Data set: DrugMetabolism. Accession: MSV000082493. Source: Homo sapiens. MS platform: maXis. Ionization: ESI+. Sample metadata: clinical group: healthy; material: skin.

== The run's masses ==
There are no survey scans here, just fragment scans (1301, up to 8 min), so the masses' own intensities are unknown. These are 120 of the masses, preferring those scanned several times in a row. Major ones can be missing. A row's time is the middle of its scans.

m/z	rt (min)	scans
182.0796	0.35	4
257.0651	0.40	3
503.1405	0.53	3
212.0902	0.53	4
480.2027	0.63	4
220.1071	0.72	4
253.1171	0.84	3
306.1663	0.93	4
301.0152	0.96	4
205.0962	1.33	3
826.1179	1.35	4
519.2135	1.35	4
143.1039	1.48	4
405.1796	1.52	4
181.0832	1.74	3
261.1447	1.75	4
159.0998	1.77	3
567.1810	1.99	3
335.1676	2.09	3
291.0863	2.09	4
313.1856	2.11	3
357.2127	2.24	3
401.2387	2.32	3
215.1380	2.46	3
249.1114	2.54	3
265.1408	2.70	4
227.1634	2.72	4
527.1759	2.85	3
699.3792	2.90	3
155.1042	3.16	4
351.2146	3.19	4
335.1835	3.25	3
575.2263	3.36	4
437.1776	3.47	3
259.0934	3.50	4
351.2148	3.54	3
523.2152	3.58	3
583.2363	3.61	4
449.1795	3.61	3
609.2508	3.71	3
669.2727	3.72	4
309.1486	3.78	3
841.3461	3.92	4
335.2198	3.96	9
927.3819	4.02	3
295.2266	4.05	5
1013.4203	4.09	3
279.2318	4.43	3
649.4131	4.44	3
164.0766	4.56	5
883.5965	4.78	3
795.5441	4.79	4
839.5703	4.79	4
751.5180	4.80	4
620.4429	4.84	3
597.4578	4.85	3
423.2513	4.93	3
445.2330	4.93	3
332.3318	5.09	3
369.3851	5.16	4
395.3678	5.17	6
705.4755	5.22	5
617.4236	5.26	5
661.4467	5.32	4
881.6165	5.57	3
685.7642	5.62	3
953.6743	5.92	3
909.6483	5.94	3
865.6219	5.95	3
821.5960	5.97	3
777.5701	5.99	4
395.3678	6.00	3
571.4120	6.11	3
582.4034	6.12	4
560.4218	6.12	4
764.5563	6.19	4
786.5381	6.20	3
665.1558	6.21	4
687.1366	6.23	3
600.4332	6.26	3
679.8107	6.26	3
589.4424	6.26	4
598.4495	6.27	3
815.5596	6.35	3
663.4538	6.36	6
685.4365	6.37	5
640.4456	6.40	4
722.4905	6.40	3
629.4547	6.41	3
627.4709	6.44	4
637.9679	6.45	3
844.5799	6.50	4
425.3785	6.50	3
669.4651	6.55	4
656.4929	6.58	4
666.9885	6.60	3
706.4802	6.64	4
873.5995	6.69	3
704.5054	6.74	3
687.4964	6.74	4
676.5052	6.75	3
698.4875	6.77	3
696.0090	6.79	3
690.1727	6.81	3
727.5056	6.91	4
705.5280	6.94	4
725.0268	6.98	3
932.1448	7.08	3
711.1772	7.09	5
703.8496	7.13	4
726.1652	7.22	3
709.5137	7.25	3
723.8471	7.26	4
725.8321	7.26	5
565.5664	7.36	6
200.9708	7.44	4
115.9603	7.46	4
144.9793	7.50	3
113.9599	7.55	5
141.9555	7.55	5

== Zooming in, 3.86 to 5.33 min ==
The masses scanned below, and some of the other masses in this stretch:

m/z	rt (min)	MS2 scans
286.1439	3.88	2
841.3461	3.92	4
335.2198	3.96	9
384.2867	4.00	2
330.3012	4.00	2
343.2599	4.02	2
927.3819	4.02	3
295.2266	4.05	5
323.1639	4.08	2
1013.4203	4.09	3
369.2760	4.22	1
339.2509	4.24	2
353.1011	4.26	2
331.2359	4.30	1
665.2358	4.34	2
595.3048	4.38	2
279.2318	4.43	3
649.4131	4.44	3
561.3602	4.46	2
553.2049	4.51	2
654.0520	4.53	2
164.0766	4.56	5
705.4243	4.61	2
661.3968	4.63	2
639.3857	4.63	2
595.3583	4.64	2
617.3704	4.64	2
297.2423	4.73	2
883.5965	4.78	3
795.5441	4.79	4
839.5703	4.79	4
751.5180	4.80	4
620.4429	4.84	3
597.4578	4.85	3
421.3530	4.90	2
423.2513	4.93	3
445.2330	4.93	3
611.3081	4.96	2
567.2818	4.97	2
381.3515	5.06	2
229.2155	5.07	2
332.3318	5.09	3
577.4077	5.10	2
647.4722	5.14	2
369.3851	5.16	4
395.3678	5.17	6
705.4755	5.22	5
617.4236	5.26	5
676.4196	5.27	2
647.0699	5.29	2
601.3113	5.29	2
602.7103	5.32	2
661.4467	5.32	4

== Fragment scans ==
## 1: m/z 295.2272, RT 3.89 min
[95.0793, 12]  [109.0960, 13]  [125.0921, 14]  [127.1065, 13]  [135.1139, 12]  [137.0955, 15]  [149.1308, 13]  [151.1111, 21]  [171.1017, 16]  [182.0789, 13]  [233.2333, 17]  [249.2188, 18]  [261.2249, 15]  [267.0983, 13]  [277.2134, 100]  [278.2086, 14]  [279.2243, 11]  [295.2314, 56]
Mass differences fit H2O to 277.2134, CH2O2 to 249.2188. Ranked ion formulas (unconfirmed): C18H31O3+ 0.86. The first would be C18H30O3 as [M+H]+. If C18H31O3+: fragments: 277.2134 C18H29O2+, 249.2188 C17H29O+, 171.1017 C9H15O3+, 151.1111 C10H15O+, 149.1308 C11H17+, 137.0955 C9H13O+. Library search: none.

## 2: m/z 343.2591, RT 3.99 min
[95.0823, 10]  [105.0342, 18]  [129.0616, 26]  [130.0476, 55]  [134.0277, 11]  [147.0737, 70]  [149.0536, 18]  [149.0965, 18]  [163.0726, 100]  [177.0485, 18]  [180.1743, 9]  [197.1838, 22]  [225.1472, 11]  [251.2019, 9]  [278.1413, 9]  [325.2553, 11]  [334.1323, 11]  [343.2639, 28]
Best ion formula, uncertain: C18H35N2O4+.

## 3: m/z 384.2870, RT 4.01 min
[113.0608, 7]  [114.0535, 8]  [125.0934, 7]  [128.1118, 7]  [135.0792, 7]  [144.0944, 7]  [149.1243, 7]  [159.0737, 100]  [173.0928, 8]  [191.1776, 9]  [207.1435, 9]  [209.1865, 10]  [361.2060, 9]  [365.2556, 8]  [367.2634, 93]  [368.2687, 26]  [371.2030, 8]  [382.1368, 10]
Ion formula C20H38N3O4+; adduct and structure open. This scan alone may not settle the call.

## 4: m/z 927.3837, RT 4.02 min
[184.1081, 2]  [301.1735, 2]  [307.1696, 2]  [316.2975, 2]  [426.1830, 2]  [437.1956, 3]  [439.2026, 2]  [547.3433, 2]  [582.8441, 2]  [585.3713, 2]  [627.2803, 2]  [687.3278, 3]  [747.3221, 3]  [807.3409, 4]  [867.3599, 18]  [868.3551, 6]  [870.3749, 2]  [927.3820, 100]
Mass differences fit C2H4O2 to 867.3599, C6H12O6 to 747.3221. No confident formula. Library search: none.

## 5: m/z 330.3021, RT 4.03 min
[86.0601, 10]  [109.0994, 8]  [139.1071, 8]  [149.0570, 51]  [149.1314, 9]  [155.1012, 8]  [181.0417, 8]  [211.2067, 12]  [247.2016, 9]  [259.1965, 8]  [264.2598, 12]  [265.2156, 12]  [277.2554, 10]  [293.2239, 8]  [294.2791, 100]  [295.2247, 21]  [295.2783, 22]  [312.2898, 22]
Best ion formula, uncertain: C19H40NO3+. This scan alone may not settle the call.
Assigned peaks:
m/z 312.2898 C19H38NO2+
m/z 294.2791 C19H36NO+
m/z 211.2067 C14H27O+
m/z 149.1314 C11H17+
m/z 109.0994 C8H13+
m/z 86.0601 C4H8NO+

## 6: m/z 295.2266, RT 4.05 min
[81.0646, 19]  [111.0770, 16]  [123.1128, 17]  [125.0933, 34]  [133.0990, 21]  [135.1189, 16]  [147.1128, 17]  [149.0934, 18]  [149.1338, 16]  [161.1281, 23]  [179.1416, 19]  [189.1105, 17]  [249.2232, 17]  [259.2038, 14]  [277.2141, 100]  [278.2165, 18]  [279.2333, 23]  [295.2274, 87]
Ion formula C18H31O3+; adduct and structure open.

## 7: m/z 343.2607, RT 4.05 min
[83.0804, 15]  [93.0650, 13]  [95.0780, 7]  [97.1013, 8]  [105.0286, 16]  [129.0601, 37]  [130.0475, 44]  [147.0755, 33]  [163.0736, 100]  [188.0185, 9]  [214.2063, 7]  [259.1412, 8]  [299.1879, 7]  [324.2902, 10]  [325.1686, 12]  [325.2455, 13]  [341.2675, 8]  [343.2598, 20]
Fragments with one fitting formula: 97.1013 C7H13+. No confident formula. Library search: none.

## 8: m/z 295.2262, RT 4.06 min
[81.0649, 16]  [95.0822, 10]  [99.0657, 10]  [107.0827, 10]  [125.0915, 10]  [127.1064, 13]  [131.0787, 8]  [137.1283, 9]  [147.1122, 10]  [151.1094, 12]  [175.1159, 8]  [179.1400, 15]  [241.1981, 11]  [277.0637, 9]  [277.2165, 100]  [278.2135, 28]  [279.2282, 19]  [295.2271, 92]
Ion formula C18H31O3+; adduct and structure open.

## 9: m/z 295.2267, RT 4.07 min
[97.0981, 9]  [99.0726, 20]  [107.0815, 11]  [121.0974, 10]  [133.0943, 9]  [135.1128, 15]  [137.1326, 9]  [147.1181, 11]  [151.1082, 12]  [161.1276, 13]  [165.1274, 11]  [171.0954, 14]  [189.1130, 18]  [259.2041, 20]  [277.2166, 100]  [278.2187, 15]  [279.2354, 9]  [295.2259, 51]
Ion formula C18H31O3+; adduct and structure open.

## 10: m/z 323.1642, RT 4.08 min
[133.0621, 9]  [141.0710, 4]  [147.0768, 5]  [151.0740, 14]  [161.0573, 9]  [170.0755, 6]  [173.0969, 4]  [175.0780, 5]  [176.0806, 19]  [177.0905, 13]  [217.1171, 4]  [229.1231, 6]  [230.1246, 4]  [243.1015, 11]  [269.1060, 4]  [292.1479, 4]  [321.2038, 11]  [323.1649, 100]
Ion formula C21H23O3+; adduct and structure open. This scan alone may not settle the call.

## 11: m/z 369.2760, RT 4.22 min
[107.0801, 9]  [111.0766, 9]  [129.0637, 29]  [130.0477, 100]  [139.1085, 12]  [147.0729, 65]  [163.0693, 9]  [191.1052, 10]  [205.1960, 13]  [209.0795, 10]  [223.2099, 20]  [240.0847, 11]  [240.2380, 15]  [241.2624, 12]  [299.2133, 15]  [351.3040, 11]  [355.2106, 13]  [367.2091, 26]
Ion C20H37N2O4+, likely [M+H]+ of C20H36N2O4; structure open.

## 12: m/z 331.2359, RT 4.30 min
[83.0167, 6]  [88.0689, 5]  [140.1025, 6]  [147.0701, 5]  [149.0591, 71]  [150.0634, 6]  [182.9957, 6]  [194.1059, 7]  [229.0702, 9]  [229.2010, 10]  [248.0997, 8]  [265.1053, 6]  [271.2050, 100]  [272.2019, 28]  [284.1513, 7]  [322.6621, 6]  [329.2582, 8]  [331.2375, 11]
Ranked ion formulas (unconfirmed): C20H31N2O2+ 0.22. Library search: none.

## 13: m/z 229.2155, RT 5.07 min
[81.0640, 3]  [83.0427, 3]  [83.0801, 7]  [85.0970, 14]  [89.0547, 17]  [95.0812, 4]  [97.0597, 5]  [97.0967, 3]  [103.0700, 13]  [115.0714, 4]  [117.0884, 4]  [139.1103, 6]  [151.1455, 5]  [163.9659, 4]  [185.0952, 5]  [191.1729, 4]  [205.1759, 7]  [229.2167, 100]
Ion formula C14H29O2+; adduct and structure open. This scan alone may not settle the call.

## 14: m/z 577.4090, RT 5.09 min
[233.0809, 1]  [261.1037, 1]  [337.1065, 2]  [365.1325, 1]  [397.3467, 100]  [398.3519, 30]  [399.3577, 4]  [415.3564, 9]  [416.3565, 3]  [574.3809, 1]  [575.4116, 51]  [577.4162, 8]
Best ion formula, uncertain: C34H57O7+. This scan alone may not settle the call.
Assigned peaks:
m/z 415.3564 C28H47O2+
m/z 397.3467 C28H45O+
Candidates for C34H56O7 [M+H]+, with the chance of each:
16% CC1CCC2(CC3CC4C5CCC6CC(OC7OC(CO)C(O)C(O)C7O)CCC6(C)C5CCC4(C)C3C2C)OC1
10% CC(C)C(C)CCC(C)C1CCC2C3CC=C4CC(OC5OC(CO)C(O)C(O)C5O)CCC4(C)C3C(=O)CC12C
74% something else

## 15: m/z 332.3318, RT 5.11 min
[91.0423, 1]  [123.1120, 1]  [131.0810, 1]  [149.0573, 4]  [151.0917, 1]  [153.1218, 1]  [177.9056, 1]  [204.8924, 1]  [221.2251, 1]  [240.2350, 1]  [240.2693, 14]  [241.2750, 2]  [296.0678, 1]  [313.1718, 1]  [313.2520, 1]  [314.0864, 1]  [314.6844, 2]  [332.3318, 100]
[M]+ of C23H42N; probably Benzyl-dimethyl-tetradecylammonium, CCCCCCCCCCCCCC[N+](C)(C)Cc1ccccc1 or a near isomer. Class: Benzene and substituted derivatives.
Assigned peaks:
m/z 332.3318 C23H42N+ precursor
m/z 240.2693 C16H34N+
m/z 221.2251 C16H29+
Candidates for C23H42N [M]+, with the chance of each:
42% Benzyl-dimethyl-tetradecylammonium, CCCCCCCCCCCCCC[N+](C)(C)Cc1ccccc1
58% something else

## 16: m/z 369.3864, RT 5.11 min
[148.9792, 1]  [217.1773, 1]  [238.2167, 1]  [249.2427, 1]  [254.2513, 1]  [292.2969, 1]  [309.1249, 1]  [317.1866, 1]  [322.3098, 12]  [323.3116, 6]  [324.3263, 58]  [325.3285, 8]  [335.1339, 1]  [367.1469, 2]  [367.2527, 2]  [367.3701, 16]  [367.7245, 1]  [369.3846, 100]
Mass differences fit C2H7N to 324.3263. Ranked ion formulas (unconfirmed): C23H49N2O+ 0.11. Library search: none.

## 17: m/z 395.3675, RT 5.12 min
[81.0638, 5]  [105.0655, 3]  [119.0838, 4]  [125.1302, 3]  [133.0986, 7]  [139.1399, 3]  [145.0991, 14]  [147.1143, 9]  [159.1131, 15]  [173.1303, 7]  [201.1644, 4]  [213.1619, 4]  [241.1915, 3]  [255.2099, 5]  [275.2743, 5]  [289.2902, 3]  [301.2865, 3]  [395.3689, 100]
Best ion formula, uncertain: C29H47+.

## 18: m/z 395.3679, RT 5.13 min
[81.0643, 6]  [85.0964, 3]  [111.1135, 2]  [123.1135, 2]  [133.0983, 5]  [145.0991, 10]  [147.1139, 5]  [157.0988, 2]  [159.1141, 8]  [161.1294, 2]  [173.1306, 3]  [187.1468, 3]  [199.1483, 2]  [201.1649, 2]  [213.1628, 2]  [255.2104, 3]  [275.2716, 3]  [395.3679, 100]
Best ion formula, uncertain: C29H47+.

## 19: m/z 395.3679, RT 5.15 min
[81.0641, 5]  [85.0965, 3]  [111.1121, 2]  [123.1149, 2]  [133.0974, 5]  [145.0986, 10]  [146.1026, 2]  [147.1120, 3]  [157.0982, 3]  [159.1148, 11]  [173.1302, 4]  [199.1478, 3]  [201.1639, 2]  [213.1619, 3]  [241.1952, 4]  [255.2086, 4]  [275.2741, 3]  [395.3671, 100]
Best ion formula, uncertain: C29H47+. Class: Steroids and steroid derivatives.
Assigned peaks:
m/z 395.3671 C29H47+ precursor
m/z 275.2741 C20H35+
m/z 255.2086 C19H27+
m/z 241.1952 C18H25+
m/z 213.1619 C16H21+
m/z 201.1639 C15H21+
m/z 199.1478 C15H19+
m/z 173.1302 C13H17+
m/z 159.1148 C12H15+
m/z 123.1149 C9H15+
Candidates, with the chance of each:
19% Ikshusterol, CCC(CCC(C)C1CCC2C3C(O)C=C4CC(O)CCC4(C)C3CCC12C)C(C)C as [M+H-2H2O]+
4% Stigmast-4-ene-3,6-diol, CCC(CCC(C)C1CCC2C3CC(O)C4=CC(O)CCC4(C)C3CCC12C)C(C)C as [M+H-2H2O]+
4% CCC(CCC(C)C1CCC2C3C=CC4=CC=CCC4(C)C3CCC12C)C(C)C as [M+H]+
73% something else

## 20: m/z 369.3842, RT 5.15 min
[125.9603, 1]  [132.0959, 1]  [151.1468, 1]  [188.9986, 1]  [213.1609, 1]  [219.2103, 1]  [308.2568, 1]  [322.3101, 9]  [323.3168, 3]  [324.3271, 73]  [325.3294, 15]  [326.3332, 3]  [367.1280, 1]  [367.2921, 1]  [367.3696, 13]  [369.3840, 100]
[M+H]+ of C23H48N2O; a weak lead is Stearamidopropyl dimethylamine, CCCCCCCCCCCCCCCCCC(=O)NCCCN(C)C or something close to it. Class: Fatty Acyls.
Assigned peaks:
m/z 369.3840 C23H49N2O+ precursor
m/z 324.3271 C21H42NO+

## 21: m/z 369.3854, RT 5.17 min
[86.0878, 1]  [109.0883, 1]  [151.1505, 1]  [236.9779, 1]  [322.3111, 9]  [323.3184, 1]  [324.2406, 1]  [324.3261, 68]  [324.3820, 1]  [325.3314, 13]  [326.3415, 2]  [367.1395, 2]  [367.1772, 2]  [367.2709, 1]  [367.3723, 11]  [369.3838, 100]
[M+H]+ of C23H48N2O; a weak lead is Stearamidopropyl dimethylamine, CCCCCCCCCCCCCCCCCC(=O)NCCCN(C)C or something close to it. Class: Fatty Acyls.
Assigned peaks:
m/z 369.3838 C23H49N2O+ precursor
m/z 324.3261 C21H42NO+

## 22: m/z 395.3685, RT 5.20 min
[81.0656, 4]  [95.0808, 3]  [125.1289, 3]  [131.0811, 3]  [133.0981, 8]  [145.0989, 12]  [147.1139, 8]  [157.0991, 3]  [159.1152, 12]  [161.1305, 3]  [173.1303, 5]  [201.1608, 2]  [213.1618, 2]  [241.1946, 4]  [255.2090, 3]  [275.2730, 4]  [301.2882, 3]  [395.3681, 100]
Best ion formula, uncertain: C29H47+. Class: Steroids and steroid derivatives.
Assigned peaks:
m/z 395.3681 C29H47+ precursor
m/z 301.2882 C22H37+
m/z 275.2730 C20H35+
m/z 255.2090 C19H27+
m/z 241.1946 C18H25+
m/z 213.1618 C16H21+
m/z 201.1608 C15H21+
m/z 173.1303 C13H17+
m/z 161.1305 C12H17+
m/z 159.1152 C12H15+
m/z 157.0991 C12H13+
m/z 145.0989 C11H13+
Candidates, with the chance of each:
19% Ikshusterol, CCC(CCC(C)C1CCC2C3C(O)C=C4CC(O)CCC4(C)C3CCC12C)C(C)C as [M+H-2H2O]+
4% Stigmast-4-ene-3,6-diol, CCC(CCC(C)C1CCC2C3CC(O)C4=CC(O)CCC4(C)C3CCC12C)C(C)C as [M+H-2H2O]+
4% CCC(CCC(C)C1CCC2C3C=CC4=CC=CCC4(C)C3CCC12C)C(C)C as [M+H]+
73% something else

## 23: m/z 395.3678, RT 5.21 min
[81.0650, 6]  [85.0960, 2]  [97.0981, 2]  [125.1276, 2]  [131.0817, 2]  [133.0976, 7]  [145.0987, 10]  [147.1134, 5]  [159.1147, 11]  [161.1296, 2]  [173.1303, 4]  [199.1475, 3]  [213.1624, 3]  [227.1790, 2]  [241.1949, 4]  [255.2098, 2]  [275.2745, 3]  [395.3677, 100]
Best ion formula, uncertain: C29H47+. This scan alone may not settle the call.

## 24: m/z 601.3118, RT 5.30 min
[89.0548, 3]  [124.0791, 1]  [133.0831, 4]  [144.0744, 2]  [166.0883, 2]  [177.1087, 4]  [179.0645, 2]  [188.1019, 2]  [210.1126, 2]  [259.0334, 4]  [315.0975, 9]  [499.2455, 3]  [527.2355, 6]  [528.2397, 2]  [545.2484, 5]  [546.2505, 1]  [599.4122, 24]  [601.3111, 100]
Ion formula C28H51NaO10P+; adduct and structure open. This scan alone may not settle the call.

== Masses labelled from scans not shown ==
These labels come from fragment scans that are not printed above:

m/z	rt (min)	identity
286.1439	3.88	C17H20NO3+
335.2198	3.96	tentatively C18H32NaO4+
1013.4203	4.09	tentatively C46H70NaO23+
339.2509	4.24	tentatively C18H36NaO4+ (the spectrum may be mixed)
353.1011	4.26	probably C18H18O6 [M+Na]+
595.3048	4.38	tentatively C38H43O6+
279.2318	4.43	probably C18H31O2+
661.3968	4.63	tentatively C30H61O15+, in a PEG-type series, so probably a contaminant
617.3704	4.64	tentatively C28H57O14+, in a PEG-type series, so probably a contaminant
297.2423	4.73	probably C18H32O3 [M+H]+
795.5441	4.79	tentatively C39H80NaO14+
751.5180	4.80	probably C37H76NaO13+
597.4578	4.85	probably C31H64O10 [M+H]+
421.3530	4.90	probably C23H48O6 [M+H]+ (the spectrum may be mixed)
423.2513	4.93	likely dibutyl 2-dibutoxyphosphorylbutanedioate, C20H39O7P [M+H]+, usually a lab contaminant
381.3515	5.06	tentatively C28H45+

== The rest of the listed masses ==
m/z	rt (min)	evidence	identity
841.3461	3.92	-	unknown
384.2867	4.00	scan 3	probably C20H38N3O4+
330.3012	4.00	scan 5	tentatively C19H40NO3+
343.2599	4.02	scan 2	tentatively C18H35N2O4+
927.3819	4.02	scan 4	unknown
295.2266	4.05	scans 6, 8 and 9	probably C18H31O3+
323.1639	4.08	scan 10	probably C21H23O3+
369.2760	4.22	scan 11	probably C20H36N2O4 [M+H]+
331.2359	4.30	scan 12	unknown
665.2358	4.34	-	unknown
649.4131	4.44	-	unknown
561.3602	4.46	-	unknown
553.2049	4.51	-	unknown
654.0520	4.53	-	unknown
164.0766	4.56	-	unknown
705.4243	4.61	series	likely an ethoxylated polymer, in a series with steps of C2H4O
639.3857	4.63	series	likely an ethoxylated polymer, in a series with steps of C2H4O
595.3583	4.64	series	likely an ethoxylated polymer, in a series with steps of C2H4O
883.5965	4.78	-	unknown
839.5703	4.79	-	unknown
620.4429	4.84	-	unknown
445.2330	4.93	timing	probably [M+Na]+ of the molecule that gives 423.2513 (likely dibutyl 2-dibutoxyphosphorylbutanedioate), usually a lab contaminant
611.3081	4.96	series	likely an ethoxylated polymer, in a series with steps of C2H4O
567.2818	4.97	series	likely an ethoxylated polymer, in a series with steps of C2H4O
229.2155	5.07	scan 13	probably C14H29O2+
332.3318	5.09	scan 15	likely Benzyl-dimethyl-tetradecylammonium or an isomer, C23H42N [M]+, usually a lab contaminant
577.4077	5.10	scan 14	tentatively C34H57O7+
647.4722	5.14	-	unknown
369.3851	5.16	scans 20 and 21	tentatively Stearamidopropyl dimethylamine or an isomer, C23H48N2O [M+H]+, usually a lab contaminant
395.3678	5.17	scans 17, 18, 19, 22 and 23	tentatively C29H47+
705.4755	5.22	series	likely an ethoxylated polymer, in a series with steps of C2H4O
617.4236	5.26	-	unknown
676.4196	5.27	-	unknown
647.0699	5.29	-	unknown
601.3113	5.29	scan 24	probably C28H51NaO10P+
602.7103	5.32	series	likely an ethoxylated polymer, in a series with steps of C2H4O
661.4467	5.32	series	likely an ethoxylated polymer, in a series with steps of C2H4O

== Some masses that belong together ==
- At 4.93 min, 2 masses probably come from one molecule, likely dibutyl 2-dibutoxyphosphorylbutanedioate (C20H39O7P), usually a lab contaminant: 423.2513 [M+H]+ and 445.2330 [M+Na]+.